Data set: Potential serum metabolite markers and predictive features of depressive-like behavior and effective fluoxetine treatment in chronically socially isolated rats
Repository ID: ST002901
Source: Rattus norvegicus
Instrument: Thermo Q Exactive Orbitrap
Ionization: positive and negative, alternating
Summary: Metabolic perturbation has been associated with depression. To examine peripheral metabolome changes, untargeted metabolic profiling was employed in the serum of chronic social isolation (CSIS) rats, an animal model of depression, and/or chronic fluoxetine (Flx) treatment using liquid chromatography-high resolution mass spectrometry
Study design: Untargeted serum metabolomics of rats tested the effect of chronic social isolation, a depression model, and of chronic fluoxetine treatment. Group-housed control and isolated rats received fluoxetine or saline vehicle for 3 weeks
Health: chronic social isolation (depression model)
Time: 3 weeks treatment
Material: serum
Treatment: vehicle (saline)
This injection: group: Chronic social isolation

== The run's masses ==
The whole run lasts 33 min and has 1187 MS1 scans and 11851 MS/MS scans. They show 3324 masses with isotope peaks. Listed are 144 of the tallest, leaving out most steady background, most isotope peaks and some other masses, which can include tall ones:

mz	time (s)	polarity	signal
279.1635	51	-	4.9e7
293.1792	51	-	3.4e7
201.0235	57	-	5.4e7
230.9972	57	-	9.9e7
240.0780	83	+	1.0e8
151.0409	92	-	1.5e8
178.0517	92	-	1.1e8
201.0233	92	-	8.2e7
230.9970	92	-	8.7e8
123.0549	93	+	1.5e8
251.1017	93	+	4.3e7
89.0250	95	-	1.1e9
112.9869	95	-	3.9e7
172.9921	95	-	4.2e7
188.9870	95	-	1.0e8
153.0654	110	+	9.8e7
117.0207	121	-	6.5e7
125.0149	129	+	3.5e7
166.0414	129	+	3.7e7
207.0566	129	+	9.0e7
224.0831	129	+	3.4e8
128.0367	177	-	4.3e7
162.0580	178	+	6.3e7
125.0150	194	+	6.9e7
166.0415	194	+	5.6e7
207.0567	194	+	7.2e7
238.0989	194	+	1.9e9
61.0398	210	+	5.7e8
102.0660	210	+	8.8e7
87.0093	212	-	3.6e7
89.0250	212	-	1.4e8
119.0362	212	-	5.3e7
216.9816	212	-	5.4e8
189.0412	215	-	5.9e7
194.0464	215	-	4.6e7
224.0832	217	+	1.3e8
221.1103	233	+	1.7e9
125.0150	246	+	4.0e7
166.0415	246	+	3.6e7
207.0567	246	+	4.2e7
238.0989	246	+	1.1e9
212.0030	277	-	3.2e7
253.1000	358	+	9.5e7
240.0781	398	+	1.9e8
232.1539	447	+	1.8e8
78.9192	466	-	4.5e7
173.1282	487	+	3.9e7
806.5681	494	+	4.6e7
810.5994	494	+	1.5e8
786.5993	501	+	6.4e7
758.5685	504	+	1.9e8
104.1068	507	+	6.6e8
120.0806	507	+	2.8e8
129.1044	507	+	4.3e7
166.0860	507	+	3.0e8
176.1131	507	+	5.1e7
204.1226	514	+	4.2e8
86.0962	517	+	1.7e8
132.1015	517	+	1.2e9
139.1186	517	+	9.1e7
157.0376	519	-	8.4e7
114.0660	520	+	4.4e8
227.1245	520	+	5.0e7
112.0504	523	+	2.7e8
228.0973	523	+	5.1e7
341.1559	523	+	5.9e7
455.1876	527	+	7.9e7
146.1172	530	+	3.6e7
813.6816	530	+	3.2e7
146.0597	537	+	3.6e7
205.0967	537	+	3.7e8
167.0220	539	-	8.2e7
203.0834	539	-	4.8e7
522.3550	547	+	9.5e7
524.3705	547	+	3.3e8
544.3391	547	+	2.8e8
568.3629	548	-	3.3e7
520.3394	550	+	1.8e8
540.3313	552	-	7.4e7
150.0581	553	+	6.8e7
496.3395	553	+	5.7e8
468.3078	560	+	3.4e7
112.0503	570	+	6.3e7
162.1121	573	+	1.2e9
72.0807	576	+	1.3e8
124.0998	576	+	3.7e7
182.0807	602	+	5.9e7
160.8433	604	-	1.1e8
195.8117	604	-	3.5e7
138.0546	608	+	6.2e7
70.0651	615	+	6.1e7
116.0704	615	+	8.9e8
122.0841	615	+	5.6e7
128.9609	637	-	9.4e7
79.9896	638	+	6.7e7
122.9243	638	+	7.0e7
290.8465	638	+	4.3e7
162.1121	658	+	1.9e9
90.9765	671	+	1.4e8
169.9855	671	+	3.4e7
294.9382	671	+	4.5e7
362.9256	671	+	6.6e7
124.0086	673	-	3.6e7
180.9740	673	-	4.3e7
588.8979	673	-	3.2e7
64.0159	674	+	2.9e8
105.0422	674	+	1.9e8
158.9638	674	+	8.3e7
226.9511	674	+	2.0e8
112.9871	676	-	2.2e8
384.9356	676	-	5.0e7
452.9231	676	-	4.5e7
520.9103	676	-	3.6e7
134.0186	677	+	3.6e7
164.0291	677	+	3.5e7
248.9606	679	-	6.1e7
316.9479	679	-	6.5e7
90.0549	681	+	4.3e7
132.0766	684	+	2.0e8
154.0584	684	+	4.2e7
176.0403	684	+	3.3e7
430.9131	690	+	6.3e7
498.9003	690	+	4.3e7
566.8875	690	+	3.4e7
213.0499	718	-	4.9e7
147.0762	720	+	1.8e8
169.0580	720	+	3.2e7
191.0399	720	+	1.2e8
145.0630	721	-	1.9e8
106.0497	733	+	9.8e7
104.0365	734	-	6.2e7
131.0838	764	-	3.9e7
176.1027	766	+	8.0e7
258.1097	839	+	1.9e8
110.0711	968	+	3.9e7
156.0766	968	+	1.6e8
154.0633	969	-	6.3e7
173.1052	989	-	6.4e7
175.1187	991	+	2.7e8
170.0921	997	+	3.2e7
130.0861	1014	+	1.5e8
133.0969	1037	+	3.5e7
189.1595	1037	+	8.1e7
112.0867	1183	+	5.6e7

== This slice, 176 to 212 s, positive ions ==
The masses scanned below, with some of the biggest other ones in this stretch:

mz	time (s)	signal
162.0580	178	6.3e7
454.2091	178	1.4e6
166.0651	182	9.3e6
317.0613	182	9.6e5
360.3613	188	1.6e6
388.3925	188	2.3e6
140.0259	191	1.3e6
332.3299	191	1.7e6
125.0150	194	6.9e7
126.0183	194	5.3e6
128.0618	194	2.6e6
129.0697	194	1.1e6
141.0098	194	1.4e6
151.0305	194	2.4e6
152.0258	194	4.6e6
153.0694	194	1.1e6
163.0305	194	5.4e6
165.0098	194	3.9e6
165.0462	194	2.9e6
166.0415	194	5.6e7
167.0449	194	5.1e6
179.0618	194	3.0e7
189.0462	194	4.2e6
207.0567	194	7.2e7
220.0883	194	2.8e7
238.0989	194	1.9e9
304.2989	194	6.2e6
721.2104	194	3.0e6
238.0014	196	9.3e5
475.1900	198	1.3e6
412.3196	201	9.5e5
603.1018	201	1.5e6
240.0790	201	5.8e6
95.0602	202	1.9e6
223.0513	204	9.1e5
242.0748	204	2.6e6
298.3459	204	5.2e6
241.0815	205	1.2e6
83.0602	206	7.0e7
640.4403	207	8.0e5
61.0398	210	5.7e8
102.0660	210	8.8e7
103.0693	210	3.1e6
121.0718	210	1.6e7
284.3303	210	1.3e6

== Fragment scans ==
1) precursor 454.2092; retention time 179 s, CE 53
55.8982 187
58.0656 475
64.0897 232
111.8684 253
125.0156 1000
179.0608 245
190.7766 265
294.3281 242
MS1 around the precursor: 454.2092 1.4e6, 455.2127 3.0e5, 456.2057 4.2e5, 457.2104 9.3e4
Candidate ion formulas, none certain: C22H33ClN3O5+ 0.26. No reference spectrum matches.

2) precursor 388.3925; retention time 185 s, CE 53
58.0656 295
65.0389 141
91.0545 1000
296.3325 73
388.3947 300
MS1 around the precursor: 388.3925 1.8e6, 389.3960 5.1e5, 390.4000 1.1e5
Likely N-Benzyldimethylstearyl ammonium, CCCCCCCCCCCCCCCCCC[N+](C)(C)Cc1ccccc1 or a close isomer (C27H50N, [M]+). Estimated probability 0.87.
Assigned peaks:
- 388.3947: C27H50N+ precursor
- 296.3325: C20H42N+ loss of C7H8
- 91.0545: C7H7+
- 65.0389: C5H5+
- 58.0656: C3H8N+

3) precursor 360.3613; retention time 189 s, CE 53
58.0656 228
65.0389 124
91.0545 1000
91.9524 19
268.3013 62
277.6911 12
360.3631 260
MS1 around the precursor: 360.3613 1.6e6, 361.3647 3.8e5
Cetalkonium, CCCCCCCCCCCCCCCC[N+](C)(C)Cc1ccccc1 or a close isomer (C25H46N, [M]+). Estimated probability 0.96. Class: Benzene and substituted derivatives.
Assigned peaks:
- 360.3631: C25H46N+ precursor
- 268.3013: C18H38N+ loss of C7H8
- 91.0545: C7H7+
- 65.0389: C5H5+
- 58.0656: C3H8N+

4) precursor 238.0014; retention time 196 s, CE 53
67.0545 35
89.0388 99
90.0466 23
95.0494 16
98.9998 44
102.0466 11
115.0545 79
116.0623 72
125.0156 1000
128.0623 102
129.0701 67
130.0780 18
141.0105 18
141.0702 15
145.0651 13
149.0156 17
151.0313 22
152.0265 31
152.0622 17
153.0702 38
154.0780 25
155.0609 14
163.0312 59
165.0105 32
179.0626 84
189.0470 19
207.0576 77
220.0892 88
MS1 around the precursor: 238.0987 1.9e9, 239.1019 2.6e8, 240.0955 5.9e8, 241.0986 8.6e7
No confident formula. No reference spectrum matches. The spectrum may be mixed.

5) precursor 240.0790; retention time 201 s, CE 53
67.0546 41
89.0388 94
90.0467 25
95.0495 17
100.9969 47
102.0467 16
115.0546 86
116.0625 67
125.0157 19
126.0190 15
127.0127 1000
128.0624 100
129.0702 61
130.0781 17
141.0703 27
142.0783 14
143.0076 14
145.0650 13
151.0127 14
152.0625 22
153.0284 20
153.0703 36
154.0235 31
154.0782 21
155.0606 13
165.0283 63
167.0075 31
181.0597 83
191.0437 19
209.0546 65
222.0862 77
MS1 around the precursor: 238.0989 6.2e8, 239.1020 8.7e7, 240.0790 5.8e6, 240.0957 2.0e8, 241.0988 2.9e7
Ion formula C12H15ClNO2+; adduct and structure open. This scan alone may not settle the call. Much of the strong signal is not assigned to this ion. The spectrum may be mixed.

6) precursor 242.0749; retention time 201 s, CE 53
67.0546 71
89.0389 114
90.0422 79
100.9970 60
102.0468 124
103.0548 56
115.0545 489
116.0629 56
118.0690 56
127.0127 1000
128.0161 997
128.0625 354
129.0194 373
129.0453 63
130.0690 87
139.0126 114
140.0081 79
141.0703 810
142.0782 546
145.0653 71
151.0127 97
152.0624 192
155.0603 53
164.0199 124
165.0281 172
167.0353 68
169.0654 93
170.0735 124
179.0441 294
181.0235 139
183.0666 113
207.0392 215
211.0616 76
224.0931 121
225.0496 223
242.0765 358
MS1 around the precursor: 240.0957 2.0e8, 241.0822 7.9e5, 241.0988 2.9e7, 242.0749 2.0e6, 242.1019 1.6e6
Best ion formula, uncertain: C12H15ClNO2+. The selected precursor is its M+2 isotope peak.

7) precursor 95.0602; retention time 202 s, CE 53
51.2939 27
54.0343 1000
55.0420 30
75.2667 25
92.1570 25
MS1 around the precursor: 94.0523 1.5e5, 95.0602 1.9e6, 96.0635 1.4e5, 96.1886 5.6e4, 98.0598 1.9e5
Ion formula C5H7N2+; adduct and structure open. Estimated probability 1.00.
Assigned peaks:
- 54.0343: C3H4N+ loss of C2H3N

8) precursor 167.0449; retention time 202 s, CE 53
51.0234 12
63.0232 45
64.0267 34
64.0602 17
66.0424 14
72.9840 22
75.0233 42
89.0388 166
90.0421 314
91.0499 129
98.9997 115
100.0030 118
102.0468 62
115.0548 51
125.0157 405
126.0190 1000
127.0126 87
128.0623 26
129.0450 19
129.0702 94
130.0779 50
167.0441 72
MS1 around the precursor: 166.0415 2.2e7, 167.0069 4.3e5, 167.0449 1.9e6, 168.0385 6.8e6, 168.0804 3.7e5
Ion formula C9H9ClN+; adduct and structure open. The selected precursor is its M+1 isotope peak.

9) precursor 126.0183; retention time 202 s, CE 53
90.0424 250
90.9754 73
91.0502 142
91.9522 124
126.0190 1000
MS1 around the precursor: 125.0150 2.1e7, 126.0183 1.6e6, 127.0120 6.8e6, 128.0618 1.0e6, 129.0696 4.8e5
Best ion formula, uncertain: C7H6Cl+. The selected precursor is its M+1 isotope peak.

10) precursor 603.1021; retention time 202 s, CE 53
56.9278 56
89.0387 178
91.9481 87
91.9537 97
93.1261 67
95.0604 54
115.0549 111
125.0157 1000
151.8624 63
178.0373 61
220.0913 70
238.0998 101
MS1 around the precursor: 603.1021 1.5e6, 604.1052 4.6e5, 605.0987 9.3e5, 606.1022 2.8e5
No confident formula. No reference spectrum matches.

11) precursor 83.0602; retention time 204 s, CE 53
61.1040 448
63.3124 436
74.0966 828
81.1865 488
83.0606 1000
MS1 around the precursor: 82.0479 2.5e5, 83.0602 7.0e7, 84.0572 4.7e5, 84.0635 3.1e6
Ion formula C4H7N2+; adduct and structure open. This scan alone may not settle the call. Much of the strong signal is not assigned to this ion.

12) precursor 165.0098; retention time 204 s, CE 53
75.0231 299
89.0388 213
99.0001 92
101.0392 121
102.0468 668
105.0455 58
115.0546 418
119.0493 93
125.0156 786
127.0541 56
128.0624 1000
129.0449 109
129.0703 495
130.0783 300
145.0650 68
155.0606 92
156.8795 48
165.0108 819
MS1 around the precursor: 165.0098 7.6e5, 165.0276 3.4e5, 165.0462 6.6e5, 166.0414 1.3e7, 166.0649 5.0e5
Ion formula C9H6ClO+; adduct and structure open. May be an in-source fragment. The spectrum may be mixed.

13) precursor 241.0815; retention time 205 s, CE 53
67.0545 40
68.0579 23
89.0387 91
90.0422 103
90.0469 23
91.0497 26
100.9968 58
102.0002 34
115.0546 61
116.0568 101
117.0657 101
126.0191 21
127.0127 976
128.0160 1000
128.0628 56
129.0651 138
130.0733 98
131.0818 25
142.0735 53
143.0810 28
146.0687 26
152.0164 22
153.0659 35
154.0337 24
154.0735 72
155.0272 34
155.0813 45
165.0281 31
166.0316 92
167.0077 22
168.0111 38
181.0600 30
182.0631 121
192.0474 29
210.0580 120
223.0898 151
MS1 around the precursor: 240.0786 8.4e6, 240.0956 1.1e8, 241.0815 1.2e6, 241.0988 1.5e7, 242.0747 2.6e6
Ion formula C12H15ClNO2+; adduct and structure open. The selected precursor is its M+1 isotope peak. The spectrum may be mixed.

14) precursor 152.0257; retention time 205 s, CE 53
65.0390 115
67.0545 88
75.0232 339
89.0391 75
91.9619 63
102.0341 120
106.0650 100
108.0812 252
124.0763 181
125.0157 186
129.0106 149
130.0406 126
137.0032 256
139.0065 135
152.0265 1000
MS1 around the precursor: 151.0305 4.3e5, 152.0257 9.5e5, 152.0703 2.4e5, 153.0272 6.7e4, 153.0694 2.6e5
Losses from the precursor: HCN to 125.0157. No confident formula. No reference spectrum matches.

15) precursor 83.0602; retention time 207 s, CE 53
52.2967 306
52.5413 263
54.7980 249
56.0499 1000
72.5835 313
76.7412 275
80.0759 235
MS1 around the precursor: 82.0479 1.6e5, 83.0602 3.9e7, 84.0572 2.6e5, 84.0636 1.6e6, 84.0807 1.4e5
Ion formula C4H7N2+; adduct and structure open. This scan alone may not settle the call. Much of the strong signal is not assigned to this ion.

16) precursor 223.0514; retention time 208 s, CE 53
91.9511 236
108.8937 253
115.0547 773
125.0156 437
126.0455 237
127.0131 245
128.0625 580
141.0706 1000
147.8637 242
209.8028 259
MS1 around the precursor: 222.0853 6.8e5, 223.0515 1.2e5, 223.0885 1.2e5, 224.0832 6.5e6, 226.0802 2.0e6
C12H12ClO2+; most likely C12H11ClO2 as [M+H]+. No structure assigned. This scan alone may not settle the call. Estimated probability 0.78. The spectrum may be mixed.
Assigned peaks:
- 141.0706: C11H9+ loss of CH3ClO2
- 128.0625: C10H8+•
- 125.0156: C7H6Cl+ loss of C5H6O2
- 115.0547: C9H7+

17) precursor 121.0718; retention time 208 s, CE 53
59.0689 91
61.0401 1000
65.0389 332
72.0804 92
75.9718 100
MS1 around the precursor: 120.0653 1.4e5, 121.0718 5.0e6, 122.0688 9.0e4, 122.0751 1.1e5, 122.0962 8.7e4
Ion formula C2H9N4O2+; adduct and structure open. Estimated probability 1.00.

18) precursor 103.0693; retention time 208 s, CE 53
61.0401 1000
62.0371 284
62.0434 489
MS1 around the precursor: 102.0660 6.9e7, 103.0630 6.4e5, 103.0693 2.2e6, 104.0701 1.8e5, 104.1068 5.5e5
Ion formula C3H8N3O+; adduct and structure open. The selected precursor is its M+1 isotope peak. Estimated probability 0.98.

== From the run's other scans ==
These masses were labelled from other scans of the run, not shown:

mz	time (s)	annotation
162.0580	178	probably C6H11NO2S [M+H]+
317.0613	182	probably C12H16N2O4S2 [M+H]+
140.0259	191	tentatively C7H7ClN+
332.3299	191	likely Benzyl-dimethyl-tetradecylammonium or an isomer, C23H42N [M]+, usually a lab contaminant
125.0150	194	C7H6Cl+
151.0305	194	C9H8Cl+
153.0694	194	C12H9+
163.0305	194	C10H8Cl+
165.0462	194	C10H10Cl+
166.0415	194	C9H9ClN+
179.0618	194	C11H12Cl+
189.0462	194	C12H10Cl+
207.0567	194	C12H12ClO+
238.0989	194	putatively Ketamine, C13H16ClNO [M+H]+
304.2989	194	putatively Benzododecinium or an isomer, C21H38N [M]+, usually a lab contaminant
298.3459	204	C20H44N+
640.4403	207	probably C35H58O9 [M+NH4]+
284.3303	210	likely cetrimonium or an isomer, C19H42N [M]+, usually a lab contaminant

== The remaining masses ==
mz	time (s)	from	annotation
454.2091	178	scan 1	unknown
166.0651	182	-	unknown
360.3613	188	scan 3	Cetalkonium or an isomer, C25H46N [M]+, usually a lab contaminant
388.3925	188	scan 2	likely N-Benzyldimethylstearyl ammonium or an isomer, C27H50N [M]+, usually a lab contaminant
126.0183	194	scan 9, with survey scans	probably an isotope peak of 125.0150
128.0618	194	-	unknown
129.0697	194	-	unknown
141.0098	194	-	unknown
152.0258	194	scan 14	unknown
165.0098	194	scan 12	probably C9H6ClO+ (the spectrum may be mixed)
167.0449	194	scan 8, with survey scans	probably an isotope peak of 166.0415
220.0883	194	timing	probably [M+H-H2O]+ of the molecule that gives 238.0989 (putatively Ketamine)
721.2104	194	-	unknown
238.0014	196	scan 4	unknown
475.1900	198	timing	probably [2M+H]+ of the molecule that gives 238.0989 (putatively Ketamine)
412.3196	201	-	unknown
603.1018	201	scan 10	unknown
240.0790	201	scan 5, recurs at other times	probably C12H15ClNO2+ (the spectrum may be mixed) (perhaps background, or a peak's tail)
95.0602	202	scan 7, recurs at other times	C5H7N2+ (perhaps background, or a peak's tail)
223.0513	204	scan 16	probably C12H11ClO2 [M+H]+ (the spectrum may be mixed)
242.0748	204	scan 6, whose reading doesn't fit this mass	unknown
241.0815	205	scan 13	perhaps an isotope peak of C12H15ClNO2+
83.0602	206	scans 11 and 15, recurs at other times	probably C4H7N2+ (the spectrum may be mixed) (perhaps background, or a peak's tail)
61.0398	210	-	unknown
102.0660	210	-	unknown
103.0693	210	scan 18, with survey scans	probably an isotope peak of 102.0660
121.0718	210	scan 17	C2H9N4O2+

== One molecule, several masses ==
- At 194 s, 3 masses probably come from one molecule, putatively Ketamine (C13H16ClNO): 238.0989 [M+H]+, 220.0883 [M+H-H2O]+ and 475.1900 [2M+H]+.